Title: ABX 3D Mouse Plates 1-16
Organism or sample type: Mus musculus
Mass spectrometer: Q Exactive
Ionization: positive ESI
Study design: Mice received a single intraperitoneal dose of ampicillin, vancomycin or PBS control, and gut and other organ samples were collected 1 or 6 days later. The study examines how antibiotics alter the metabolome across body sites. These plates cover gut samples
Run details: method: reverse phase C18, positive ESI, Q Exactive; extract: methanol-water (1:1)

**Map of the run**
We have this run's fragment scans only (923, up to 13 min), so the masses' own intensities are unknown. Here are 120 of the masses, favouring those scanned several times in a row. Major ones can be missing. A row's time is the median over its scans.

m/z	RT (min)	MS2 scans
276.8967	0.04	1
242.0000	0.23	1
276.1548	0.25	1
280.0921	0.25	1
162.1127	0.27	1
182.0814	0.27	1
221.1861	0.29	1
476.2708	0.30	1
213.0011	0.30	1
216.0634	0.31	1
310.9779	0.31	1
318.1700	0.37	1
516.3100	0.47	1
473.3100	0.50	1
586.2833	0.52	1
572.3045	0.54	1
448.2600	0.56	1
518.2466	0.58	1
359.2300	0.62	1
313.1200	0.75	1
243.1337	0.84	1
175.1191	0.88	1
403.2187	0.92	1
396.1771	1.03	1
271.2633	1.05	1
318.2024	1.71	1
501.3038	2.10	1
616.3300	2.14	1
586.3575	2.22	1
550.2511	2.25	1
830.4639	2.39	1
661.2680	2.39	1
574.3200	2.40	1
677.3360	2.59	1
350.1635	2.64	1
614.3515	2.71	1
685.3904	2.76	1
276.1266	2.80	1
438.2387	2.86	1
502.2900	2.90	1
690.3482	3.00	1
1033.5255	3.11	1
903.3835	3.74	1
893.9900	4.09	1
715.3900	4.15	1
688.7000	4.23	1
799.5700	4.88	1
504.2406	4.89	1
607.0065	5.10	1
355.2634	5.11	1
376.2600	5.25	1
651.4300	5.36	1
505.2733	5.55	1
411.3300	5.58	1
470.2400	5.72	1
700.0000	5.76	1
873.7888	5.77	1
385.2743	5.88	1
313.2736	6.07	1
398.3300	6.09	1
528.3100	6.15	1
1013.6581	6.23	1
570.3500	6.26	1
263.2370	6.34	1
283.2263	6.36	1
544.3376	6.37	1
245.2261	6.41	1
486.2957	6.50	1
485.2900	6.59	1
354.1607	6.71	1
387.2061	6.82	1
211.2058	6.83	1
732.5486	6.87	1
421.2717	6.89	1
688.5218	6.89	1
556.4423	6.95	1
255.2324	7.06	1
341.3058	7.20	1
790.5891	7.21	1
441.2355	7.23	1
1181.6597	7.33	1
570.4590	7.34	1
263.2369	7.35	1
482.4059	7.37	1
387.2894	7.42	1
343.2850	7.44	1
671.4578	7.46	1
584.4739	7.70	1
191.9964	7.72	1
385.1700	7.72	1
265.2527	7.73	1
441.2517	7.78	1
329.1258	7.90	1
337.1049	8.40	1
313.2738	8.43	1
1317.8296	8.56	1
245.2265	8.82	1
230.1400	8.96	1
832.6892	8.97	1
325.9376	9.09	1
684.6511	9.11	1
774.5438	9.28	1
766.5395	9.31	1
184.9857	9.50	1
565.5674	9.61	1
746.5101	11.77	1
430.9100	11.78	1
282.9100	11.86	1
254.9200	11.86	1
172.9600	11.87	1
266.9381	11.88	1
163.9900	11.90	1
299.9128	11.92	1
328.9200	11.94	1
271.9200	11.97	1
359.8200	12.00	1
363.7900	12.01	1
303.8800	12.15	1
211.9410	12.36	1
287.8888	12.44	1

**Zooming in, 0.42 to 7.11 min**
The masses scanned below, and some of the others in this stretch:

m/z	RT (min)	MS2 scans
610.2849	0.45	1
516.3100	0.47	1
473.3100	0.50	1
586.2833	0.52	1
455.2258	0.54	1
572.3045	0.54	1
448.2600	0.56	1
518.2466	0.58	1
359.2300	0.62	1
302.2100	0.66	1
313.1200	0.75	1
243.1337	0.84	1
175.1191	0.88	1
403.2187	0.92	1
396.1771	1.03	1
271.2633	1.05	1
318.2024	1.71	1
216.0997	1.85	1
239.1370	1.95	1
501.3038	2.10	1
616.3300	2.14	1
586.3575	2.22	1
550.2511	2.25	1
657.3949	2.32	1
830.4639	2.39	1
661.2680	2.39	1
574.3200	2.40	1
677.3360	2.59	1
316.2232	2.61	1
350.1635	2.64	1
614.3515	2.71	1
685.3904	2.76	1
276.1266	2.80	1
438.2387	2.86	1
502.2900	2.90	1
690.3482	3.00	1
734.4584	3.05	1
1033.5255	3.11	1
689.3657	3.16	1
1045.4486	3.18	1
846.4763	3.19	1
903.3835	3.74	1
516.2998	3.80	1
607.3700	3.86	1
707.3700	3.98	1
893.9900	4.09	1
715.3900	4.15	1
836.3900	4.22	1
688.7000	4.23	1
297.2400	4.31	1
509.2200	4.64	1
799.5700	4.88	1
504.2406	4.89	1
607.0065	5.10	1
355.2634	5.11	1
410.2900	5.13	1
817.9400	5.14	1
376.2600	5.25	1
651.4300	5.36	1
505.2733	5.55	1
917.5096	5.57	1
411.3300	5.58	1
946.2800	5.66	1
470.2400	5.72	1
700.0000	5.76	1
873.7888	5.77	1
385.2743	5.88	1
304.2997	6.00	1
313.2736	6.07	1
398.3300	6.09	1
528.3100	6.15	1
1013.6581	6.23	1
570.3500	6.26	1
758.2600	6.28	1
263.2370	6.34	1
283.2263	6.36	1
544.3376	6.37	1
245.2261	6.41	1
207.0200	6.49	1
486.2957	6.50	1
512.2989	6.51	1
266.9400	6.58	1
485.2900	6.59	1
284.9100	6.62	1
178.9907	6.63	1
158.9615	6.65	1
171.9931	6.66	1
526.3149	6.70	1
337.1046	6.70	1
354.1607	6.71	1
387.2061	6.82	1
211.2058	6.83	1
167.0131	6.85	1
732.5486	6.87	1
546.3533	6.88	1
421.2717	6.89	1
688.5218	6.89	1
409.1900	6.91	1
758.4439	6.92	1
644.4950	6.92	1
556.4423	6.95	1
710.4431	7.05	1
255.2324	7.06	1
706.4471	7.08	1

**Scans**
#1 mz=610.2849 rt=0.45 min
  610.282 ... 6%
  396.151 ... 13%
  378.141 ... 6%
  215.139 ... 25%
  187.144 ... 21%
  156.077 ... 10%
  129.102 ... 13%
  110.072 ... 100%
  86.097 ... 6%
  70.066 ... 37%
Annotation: C26H40N7O10+; most likely C26H39N7O10 as [M+H]+. No structure assigned. Likely class: Polypeptides.
Peaks: 70.066: C4H8N+; 86.097: C5H12N+; 110.072: C5H8N3+; 129.102: C6H13N2O+; 156.077: C6H10N3O2+; 187.144: C9H19N2O2+; 215.139: C10H19N2O3+; 396.151: C16H22N5O7+; 610.282: precursor
Possible structures for C26H39N7O10 [M+H]+ (probability): CC(C)C(NC(=O)C1CCCN1C(=O)C(Cc1cnc[nH]1)NC(=O)C(CCC(=O)O)NC(=O)C(N)CCC(=O)O)C(=O)O (in silico): 0.20; other: 0.80

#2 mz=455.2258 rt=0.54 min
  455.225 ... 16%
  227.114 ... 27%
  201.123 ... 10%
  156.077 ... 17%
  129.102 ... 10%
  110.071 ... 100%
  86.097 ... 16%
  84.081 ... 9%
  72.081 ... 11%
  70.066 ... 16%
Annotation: C19H31N6O7+; most likely C19H30N6O7 as [M+H]+. No structure assigned. Likely class: Polypeptides.
Peaks: 70.066: C4H8N+; 72.081: C4H10N+; 84.081: C5H10N+; 86.097: C5H12N+; 110.071: C5H8N3+; 129.102: C6H13N2O+; 156.077: C6H10N3O2+; 201.123: C9H17N2O3+; 227.114: C9H15N4O3+; 455.225: precursor

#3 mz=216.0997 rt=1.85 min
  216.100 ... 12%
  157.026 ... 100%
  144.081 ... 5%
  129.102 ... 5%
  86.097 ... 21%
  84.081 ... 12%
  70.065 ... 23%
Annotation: The ion is C11H15NNaO2+. Another ion of the same compound would help confirm this.
Peaks: 70.065: C4H8N+; 84.081: C5H10N+; 86.097: C5H12N+; 144.081: C10H10N+; 157.026: C8H6NaO2+; 216.100: precursor

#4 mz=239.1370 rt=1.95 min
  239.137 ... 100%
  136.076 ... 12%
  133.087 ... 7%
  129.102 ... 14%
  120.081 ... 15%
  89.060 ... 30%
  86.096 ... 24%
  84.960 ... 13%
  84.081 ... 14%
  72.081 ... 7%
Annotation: C10H20N2NaO3+; most likely C10H20N2O3 as [M+Na]+. No structure assigned. Likely class: Carboxylic acids and derivatives. Another ion of the same compound would help confirm this.
Peaks: 72.081: C4H10N+; 84.081: C5H10N+; 86.096: C5H12N+; 89.060: C4H9O2+; 120.081: C8H10N+; 129.102: C6H13N2O+; 133.087: C6H13O3+; 136.076: C8H10NO+; 239.137: precursor

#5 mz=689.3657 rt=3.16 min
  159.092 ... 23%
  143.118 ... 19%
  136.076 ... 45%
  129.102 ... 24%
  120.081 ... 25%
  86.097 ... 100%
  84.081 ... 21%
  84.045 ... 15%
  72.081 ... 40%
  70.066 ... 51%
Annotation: Ion formula probably C32H49N8O9+.
Peaks: 70.066: C4H8N+; 72.081: C4H10N+; 84.045: C4H6NO+; 84.081: C5H10N+; 86.097: C5H12N+; 120.081: C8H10N+; 129.102: C6H13N2O+; 136.076: C8H10NO+; 143.118: C7H15N2O+; 159.092: C10H11N2+

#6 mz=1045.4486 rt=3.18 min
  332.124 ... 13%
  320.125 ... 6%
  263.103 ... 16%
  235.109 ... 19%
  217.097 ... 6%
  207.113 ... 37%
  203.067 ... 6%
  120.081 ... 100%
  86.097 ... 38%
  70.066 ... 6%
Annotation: Ion formula probably C46H65N10O18+.
Peaks: 70.066: C4H8N+; 86.097: C5H12N+; 120.081: C8H10N+; 207.113: C11H15N2O2+; 217.097: C12H13N2O2+; 235.109: C12H15N2O3+; 263.103: C13H15N2O4+; 332.124: C16H18N3O5+

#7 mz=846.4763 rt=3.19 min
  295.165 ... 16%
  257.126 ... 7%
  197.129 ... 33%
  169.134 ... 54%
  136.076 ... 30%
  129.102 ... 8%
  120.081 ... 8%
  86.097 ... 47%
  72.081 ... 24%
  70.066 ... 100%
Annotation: Fragments with one fitting formula: 169.134 C9H17N2O+, 136.076 C8H10NO+, 129.102 C6H13N2O+, 120.081 C8H10N+, 86.097 C5H12N+, 72.081 C4H10N+, 70.066 C4H8N+. Often a marker: 136.076 (tyrosine immonium), 86.097 (leucine or isoleucine immonium), 70.066 (proline immonium); isomers are possible.

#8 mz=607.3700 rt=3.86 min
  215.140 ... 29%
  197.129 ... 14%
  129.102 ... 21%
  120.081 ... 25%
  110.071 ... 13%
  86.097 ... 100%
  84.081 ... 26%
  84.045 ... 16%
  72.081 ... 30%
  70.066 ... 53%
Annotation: Fragments with one fitting formula: 129.102 C6H13N2O+, 120.081 C8H10N+, 110.071 C5H8N3+, 86.097 C5H12N+, 84.081 C5H10N+, 84.045 C4H6NO+, 72.081 C4H10N+, 70.066 C4H8N+. Often a marker: 120.081 (phenylalanine immonium), 86.097 (leucine or isoleucine immonium), 84.081 (lysine or pipecolate immonium); isomers are possible. Candidate ion formulas, none certain: C31H51N4O8+, score 0.34.

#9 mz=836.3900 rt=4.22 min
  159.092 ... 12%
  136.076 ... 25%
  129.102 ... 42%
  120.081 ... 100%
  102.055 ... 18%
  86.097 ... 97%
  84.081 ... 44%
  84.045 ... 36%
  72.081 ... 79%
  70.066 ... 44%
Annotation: Fragments with one fitting formula: 159.092 C10H11N2+, 136.076 C8H10NO+, 129.102 C6H13N2O+, 120.081 C8H10N+, 102.055 C4H8NO2+, 86.097 C5H12N+, 84.081 C5H10N+, 84.045 C4H6NO+, 72.081 C4H10N+, 70.066 C4H8N+. Often a marker: 136.076 (tyrosine immonium), 120.081 (phenylalanine immonium), 86.097 (leucine or isoleucine immonium); isomers are possible.

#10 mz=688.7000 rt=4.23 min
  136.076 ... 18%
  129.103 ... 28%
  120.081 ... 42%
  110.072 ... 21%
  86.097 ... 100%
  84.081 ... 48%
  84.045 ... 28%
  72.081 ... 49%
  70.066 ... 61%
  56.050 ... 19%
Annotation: Fragments with one fitting formula: 136.076 C8H10NO+, 129.103 C6H13N2O+, 120.081 C8H10N+, 86.097 C5H12N+, 84.081 C5H10N+, 84.045 C4H6NO+, 72.081 C4H10N+, 70.066 C4H8N+, 56.050 C3H6N+. Often a marker: 136.076 (tyrosine immonium), 120.081 (phenylalanine immonium), 86.097 (leucine or isoleucine immonium); isomers are possible.

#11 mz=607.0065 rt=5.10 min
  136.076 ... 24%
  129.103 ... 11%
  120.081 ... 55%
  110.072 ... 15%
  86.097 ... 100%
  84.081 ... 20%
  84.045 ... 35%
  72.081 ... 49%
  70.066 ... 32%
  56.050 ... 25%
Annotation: Fragments with one fitting formula: 136.076 C8H10NO+, 129.103 C6H13N2O+, 120.081 C8H10N+, 110.072 C5H8N3+, 86.097 C5H12N+, 84.081 C5H10N+, 84.045 C4H6NO+, 72.081 C4H10N+, 70.066 C4H8N+, 56.050 C3H6N+. Often a marker: 136.076 (tyrosine immonium), 120.081 (phenylalanine immonium), 110.072 (histidine immonium); isomers are possible.

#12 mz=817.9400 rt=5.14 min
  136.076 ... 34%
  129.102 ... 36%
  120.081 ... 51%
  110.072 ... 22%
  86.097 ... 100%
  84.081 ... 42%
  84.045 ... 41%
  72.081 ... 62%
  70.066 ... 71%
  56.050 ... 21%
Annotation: Fragments with one fitting formula: 136.076 C8H10NO+, 129.102 C6H13N2O+, 120.081 C8H10N+, 110.072 C5H8N3+, 86.097 C5H12N+, 84.081 C5H10N+, 84.045 C4H6NO+, 72.081 C4H10N+, 70.066 C4H8N+, 56.050 C3H6N+. Often a marker: 136.076 (tyrosine immonium), 120.081 (phenylalanine immonium), 110.072 (histidine immonium); isomers are possible.

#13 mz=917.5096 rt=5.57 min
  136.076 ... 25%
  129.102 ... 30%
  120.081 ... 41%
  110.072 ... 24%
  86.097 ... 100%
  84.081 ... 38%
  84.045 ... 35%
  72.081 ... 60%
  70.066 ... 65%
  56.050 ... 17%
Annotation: Fragments with one fitting formula: 136.076 C8H10NO+, 129.102 C6H13N2O+, 120.081 C8H10N+, 110.072 C5H8N3+, 86.097 C5H12N+, 84.081 C5H10N+, 84.045 C4H6NO+, 72.081 C4H10N+, 70.066 C4H8N+, 56.050 C3H6N+. Often a marker: 136.076 (tyrosine immonium), 120.081 (phenylalanine immonium), 110.072 (histidine immonium); isomers are possible.

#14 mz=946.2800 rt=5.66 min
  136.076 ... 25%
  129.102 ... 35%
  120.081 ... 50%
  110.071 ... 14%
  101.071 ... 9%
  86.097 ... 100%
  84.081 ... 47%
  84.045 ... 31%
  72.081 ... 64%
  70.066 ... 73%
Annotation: Fragments with one fitting formula: 136.076 C8H10NO+, 129.102 C6H13N2O+, 120.081 C8H10N+, 110.071 C5H8N3+, 101.071 C4H9N2O+, 86.097 C5H12N+, 84.081 C5H10N+, 84.045 C4H6NO+, 72.081 C4H10N+, 70.066 C4H8N+. Often a marker: 136.076 (tyrosine immonium), 120.081 (phenylalanine immonium), 86.097 (leucine or isoleucine immonium); isomers are possible.

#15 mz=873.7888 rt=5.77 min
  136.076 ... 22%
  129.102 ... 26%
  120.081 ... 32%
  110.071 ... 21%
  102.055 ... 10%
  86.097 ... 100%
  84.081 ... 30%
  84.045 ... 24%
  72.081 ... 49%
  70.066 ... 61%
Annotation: Fragments with one fitting formula: 136.076 C8H10NO+, 129.102 C6H13N2O+, 120.081 C8H10N+, 110.071 C5H8N3+, 102.055 C4H8NO2+, 86.097 C5H12N+, 84.081 C5H10N+, 84.045 C4H6NO+, 72.081 C4H10N+, 70.066 C4H8N+. Often a marker: 136.076 (tyrosine immonium), 120.081 (phenylalanine immonium), 110.071 (histidine immonium); isomers are possible.

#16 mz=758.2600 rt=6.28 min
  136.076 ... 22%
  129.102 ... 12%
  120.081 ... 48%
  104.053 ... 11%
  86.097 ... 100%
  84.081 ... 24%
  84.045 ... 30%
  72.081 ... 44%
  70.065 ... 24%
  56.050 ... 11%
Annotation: Fragments with one fitting formula: 136.076 C8H10NO+, 120.081 C8H10N+, 86.097 C5H12N+, 84.081 C5H10N+, 84.045 C4H6NO+, 72.081 C4H10N+, 70.065 C4H8N+, 56.050 C3H6N+. Often a marker: 136.076 (tyrosine immonium), 120.081 (phenylalanine immonium), 86.097 (leucine or isoleucine immonium); isomers are possible.

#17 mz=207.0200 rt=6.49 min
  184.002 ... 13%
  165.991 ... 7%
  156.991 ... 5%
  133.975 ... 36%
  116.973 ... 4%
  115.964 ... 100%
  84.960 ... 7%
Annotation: Likely inorganic or metal-containing ion. A better scan would help confirm this.

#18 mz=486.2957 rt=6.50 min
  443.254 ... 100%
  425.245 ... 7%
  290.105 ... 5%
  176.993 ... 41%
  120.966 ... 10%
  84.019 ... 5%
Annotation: Likely the lipid LPE O-18:2 (C23H46NO6P, [M+Na]+).
Peaks: 176.993: C3H7NaO5P+; 425.245: C21H39NaO5P+; 443.254: C21H41NaO6P+

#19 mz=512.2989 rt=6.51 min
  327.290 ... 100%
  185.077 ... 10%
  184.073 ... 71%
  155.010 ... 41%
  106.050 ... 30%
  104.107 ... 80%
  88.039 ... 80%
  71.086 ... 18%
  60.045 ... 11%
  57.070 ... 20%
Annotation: Tentatively the lipid LPS 17:0 (C23H46NO9P, [M+H]+).
Peaks: 57.070: C4H9+; 60.045: C2H6NO+; 71.086: C5H11+; 88.039: C3H6NO2+; 104.107: C5H14NO+; 106.050: C3H8NO3+; 155.010: C3H8O5P+; 184.073: C5H15NO4P+; 327.290: C20H39O3+

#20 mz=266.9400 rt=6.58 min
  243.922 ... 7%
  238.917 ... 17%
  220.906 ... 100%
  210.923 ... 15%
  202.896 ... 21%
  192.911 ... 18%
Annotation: Likely inorganic or metal-containing ion.

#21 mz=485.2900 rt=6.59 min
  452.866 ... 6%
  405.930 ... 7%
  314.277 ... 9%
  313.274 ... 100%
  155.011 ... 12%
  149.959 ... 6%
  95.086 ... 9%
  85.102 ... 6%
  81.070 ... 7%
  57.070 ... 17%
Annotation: Tentatively the lipid LPG 16:0 (C22H45O9P, [M+H]+).
Peaks: 57.070: C4H9+; 81.070: C6H9+; 85.102: C6H13+; 95.086: C7H11+; 155.011: C3H8O5P+; 313.274: C19H37O3+

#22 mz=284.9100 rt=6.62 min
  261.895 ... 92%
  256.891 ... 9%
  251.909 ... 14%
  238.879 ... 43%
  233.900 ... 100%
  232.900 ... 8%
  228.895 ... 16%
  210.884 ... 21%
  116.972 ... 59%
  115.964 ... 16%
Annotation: Likely inorganic or metal-containing ion.

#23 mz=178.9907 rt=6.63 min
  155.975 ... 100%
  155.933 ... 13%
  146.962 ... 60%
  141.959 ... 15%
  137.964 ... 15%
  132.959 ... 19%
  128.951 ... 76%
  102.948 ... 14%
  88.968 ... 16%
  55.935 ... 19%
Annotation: Likely inorganic or metal-containing ion.

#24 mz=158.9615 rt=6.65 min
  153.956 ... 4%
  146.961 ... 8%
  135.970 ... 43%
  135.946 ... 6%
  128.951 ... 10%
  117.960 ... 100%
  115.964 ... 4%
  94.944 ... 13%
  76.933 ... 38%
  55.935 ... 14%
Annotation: Likely salt cluster ion.

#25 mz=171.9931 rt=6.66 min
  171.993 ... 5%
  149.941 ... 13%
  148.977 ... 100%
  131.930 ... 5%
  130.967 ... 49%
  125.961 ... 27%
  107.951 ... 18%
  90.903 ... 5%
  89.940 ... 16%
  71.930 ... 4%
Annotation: Likely inorganic or metal-containing ion.

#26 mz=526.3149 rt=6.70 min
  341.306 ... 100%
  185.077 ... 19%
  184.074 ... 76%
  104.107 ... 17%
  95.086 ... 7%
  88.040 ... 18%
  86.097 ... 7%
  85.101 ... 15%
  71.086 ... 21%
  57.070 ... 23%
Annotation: Tentatively the lipid LPS 18:0 (C24H48NO9P, [M+H]+).
Peaks: 57.070: C4H9+; 71.086: C5H11+; 85.101: C6H13+; 86.097: C5H12N+; 88.040: C3H6NO2+; 95.086: C7H11+; 104.107: C5H14NO+; 184.074: C5H15NO4P+; 341.306: C21H41O3+

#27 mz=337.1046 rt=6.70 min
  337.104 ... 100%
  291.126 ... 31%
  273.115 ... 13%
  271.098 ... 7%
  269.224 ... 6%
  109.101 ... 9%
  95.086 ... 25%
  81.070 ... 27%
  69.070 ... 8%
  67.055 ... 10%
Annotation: Ion formula probably C18H18NaO5+. A better scan would help confirm this.
Peaks: 67.055: C5H7+; 69.070: C5H9+; 81.070: C6H9+; 95.086: C7H11+; 109.101: C8H13+; 271.098: C16H15O4+; 337.104: precursor

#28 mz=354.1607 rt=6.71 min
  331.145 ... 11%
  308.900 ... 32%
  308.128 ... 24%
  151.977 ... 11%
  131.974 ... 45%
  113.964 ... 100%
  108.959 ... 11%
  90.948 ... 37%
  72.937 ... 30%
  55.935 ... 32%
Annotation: Probably not a sample metabolite as such: iron adduct ion, FeC16H30N2O3+.

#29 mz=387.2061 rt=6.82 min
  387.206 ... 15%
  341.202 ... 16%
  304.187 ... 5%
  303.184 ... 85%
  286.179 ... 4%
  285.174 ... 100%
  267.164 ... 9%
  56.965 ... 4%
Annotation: Mass differences fit CH2O2 to 341.202. Candidate ion formulas, none certain: C16H37O6P2+, score 0.30; C17H31N4O4S+, score 0.21.

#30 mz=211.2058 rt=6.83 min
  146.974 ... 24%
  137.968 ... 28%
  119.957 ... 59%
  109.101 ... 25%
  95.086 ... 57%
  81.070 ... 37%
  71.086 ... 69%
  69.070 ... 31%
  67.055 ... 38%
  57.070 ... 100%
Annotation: Tentatively Myristic acid, CCCCCCCCCCCCCC(=O)O or a related isomer (C14H28O2, [M+H-H2O]+). Likely class: Fatty Acyls.
Peaks: 57.070: C4H9+; 67.055: C5H7+; 69.070: C5H9+; 71.086: C5H11+; 81.070: C6H9+; 95.086: C7H11+; 109.101: C8H13+

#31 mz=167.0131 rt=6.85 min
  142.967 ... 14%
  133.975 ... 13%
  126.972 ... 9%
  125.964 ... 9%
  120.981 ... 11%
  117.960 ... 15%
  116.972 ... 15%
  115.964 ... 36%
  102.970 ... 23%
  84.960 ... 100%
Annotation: Likely inorganic or metal-containing ion.

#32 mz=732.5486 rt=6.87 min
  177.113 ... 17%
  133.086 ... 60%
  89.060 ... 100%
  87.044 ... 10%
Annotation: Tentatively CCCCCCCCCCCCOCCOCCOCCOCCOCCOCCOCCOCCOCCOCCOCCOCCO or a related isomer (C36H74O13, [M+NH4]+). Likely class: Organooxygen compounds.
Peaks: 87.044: C4H7O2+; 89.060: C4H9O2+; 133.086: C6H13O3+; 177.113: C8H17O4+

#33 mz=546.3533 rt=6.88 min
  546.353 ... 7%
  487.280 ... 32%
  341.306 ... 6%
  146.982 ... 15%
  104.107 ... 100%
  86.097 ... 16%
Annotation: C26H54NNaO7P+; most likely C26H54NO7P as [M+Na]+. No structure assigned. Likely class: Glycerophospholipids.
Peaks: 86.097: C5H12N+; 104.107: C5H14NO+; 146.982: C2H5NaO4P+; 341.306: C21H41O3+; 487.280: C23H45NaO7P+; 546.353: precursor

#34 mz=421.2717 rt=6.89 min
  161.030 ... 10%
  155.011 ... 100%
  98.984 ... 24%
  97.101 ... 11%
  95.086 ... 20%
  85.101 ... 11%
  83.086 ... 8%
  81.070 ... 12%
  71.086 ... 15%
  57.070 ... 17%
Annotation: Ion formula probably C21H42O6P+. Likely class: Glycerophospholipids.
Peaks: 57.070: C4H9+; 71.086: C5H11+; 81.070: C6H9+; 83.086: C6H11+; 85.101: C6H13+; 95.086: C7H11+; 97.101: C7H13+; 98.984: H4O4P+; 155.011: C3H8O5P+
Possible structures for C21H41O6P [M+H]+ (probability): CPA(18:0/0:0), CCCCCCCCCCCCCCCCCC(=O)OCC1COP(=O)(O)O1: 0.41; other: 0.59

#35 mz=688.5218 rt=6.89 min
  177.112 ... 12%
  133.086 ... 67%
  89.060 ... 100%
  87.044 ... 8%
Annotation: C34H74NO12+; most likely C34H70O12 as [M+NH4]+. No structure assigned. Likely class: Organooxygen compounds.
Peaks: 87.044: C4H7O2+; 89.060: C4H9O2+; 133.086: C6H13O3+; 177.112: C8H17O4+
Possible structures for C34H70O12 [M+NH4]+ (probability): CCCCCCCCCCCCOCCOCCOCCOCCOCCOCCOCCOCCOCCOCCOCCO: 0.36; CCCCCCCCCCC(C)OCCOCCOCCOCCOCCOCCOCCOCCOCCOCCOCCO (in silico): 0.04; other: 0.60

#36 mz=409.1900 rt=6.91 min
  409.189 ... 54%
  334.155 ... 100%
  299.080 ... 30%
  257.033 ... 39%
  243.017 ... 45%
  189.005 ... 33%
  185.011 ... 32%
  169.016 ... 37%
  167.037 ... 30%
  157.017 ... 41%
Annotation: Likely metal adduct ion.

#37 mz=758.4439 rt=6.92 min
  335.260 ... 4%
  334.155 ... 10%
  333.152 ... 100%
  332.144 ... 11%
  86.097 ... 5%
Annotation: Candidate ion formulas, none certain: C35H69NO14P+, score 0.11.

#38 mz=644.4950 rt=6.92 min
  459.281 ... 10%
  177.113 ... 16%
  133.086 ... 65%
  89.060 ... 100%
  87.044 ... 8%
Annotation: C32H70NO11+; most likely C32H66O11 as [M+NH4]+. No structure assigned. Likely class: Organooxygen compounds.
Peaks: 87.044: C4H7O2+; 89.060: C4H9O2+; 133.086: C6H13O3+; 177.113: C8H17O4+; 459.281: C20H43O11+
Possible structures for C32H66O11 [M+NH4]+ (probability): CCCCCCCCCCCCOCCOCCOCCOCCOCCOCCOCCOCCOCCOCCO: 0.37; CC(C)CC(C)CC(CC(C)C)OCCOCCOCCOCCOCCOCCOCCOCCOCCOCCO: 0.06; CCCCCCCCCCC(C)OCCOCCOCCOCCOCCOCCOCCOCCOCCOCCO (in silico): 0.04; other: 0.53

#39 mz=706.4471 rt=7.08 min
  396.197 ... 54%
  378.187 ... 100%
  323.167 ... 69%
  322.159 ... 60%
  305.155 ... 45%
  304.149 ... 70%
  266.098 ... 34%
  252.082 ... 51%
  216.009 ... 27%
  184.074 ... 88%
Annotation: Precursor ion composition C39H65NO8P+; no structure assigned.
Peaks: 184.074: C5H15NO4P+; 252.082: C19H10N+; 266.098: C20H12N+; 305.155: C21H21O2+; 322.159: C24H20N+; 323.167: C24H21N+•; 378.187: C27H24NO+

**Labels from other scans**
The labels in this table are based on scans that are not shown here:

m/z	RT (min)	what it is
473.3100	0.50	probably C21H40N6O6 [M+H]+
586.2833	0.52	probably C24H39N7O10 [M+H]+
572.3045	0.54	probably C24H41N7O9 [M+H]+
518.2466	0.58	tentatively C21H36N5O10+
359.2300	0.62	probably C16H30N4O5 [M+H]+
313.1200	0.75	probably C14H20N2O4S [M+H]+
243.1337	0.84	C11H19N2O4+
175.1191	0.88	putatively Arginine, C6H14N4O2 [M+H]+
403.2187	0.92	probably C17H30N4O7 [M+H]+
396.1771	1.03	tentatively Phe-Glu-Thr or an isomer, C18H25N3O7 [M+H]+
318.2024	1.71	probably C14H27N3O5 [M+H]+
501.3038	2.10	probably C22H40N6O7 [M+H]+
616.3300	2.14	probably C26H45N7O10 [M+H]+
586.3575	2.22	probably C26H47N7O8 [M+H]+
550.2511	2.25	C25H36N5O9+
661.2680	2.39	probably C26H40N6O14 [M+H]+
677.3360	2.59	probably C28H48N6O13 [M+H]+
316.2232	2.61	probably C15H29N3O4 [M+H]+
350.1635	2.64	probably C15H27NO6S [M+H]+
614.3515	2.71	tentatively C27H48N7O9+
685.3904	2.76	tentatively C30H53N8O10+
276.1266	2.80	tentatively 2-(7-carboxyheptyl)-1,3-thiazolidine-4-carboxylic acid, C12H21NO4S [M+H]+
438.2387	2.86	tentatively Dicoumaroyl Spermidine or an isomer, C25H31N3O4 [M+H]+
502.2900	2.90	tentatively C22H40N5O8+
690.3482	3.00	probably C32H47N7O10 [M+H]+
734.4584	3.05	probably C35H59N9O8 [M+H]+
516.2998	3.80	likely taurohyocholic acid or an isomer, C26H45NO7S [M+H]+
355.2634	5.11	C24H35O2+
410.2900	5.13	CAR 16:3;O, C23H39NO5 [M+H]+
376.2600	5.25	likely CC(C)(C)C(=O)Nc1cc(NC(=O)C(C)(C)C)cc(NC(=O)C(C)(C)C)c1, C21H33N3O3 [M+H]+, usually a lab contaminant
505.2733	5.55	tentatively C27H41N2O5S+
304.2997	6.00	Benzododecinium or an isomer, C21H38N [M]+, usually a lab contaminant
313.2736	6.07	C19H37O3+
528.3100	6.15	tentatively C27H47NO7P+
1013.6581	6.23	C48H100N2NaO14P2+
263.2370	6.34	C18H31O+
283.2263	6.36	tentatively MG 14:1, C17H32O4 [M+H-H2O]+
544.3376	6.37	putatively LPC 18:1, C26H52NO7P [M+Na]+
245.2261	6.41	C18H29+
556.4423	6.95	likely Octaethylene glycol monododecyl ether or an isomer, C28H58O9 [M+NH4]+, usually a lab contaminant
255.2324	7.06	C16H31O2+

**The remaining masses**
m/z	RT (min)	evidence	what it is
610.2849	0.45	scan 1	probably C26H39N7O10 [M+H]+
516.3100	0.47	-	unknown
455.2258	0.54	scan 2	probably C19H30N6O7 [M+H]+
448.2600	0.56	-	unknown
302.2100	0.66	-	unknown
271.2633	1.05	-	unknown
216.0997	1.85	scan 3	probably C11H15NNaO2+
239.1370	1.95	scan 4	probably C10H20N2O3 [M+Na]+
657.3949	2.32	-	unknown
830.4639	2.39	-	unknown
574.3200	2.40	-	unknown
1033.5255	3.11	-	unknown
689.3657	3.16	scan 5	tentatively C32H49N8O9+
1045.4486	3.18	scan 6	tentatively C46H65N10O18+
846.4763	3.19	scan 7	unknown
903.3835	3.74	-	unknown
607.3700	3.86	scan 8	unknown
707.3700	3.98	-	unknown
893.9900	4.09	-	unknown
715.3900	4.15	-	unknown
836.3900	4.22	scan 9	unknown
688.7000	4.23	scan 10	unknown
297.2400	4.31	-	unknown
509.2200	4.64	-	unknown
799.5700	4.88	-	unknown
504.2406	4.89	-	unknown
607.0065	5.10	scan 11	unknown
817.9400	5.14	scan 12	unknown
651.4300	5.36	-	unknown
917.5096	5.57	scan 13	unknown
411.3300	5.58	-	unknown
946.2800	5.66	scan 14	unknown
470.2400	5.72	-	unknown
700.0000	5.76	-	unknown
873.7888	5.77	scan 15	unknown
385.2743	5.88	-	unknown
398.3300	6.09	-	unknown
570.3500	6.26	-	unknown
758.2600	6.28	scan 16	unknown
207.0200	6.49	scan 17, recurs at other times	probably an inorganic or metal-containing ion (perhaps background, or a peak's tail)
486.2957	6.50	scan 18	likely LPE O-18:2, C23H46NO6P [M+Na]+
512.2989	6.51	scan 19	tentatively LPS 17:0, C23H46NO9P [M+H]+
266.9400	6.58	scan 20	probably an inorganic or metal-containing ion
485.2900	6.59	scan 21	tentatively LPG 16:0, C22H45O9P [M+H]+
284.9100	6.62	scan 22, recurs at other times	probably an inorganic or metal-containing ion (perhaps background, or a peak's tail)
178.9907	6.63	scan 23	probably an inorganic or metal-containing ion
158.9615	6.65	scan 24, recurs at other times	probably a salt cluster ion (perhaps background, or a peak's tail)
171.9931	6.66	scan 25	probably an inorganic or metal-containing ion
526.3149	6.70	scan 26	tentatively LPS 18:0, C24H48NO9P [M+H]+
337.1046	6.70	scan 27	tentatively C18H18NaO5+
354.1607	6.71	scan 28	probably an iron adduct ion
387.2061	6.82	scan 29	unknown
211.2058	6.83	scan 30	tentatively Myristic acid or an isomer, C14H28O2 [M+H-H2O]+
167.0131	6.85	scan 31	probably an inorganic or metal-containing ion
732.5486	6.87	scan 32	tentatively CCCCCCCCCCCCOCCOCCOCCOCCOCCOCCOCCOCCOCCOCCOCCOCCO or an isomer, C36H74O13 [M+NH4]+, usually a lab contaminant
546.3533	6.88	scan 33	probably C26H54NO7P [M+Na]+
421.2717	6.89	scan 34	tentatively C21H42O6P+
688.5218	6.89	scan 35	probably C34H70O12 [M+NH4]+, in a PEG-type series, so probably a contaminant
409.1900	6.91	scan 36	probably a metal adduct ion
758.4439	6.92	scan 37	unknown
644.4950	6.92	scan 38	probably C32H66O11 [M+NH4]+, in a PEG-type series, so probably a contaminant
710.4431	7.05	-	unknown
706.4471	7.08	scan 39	C39H65NO8P+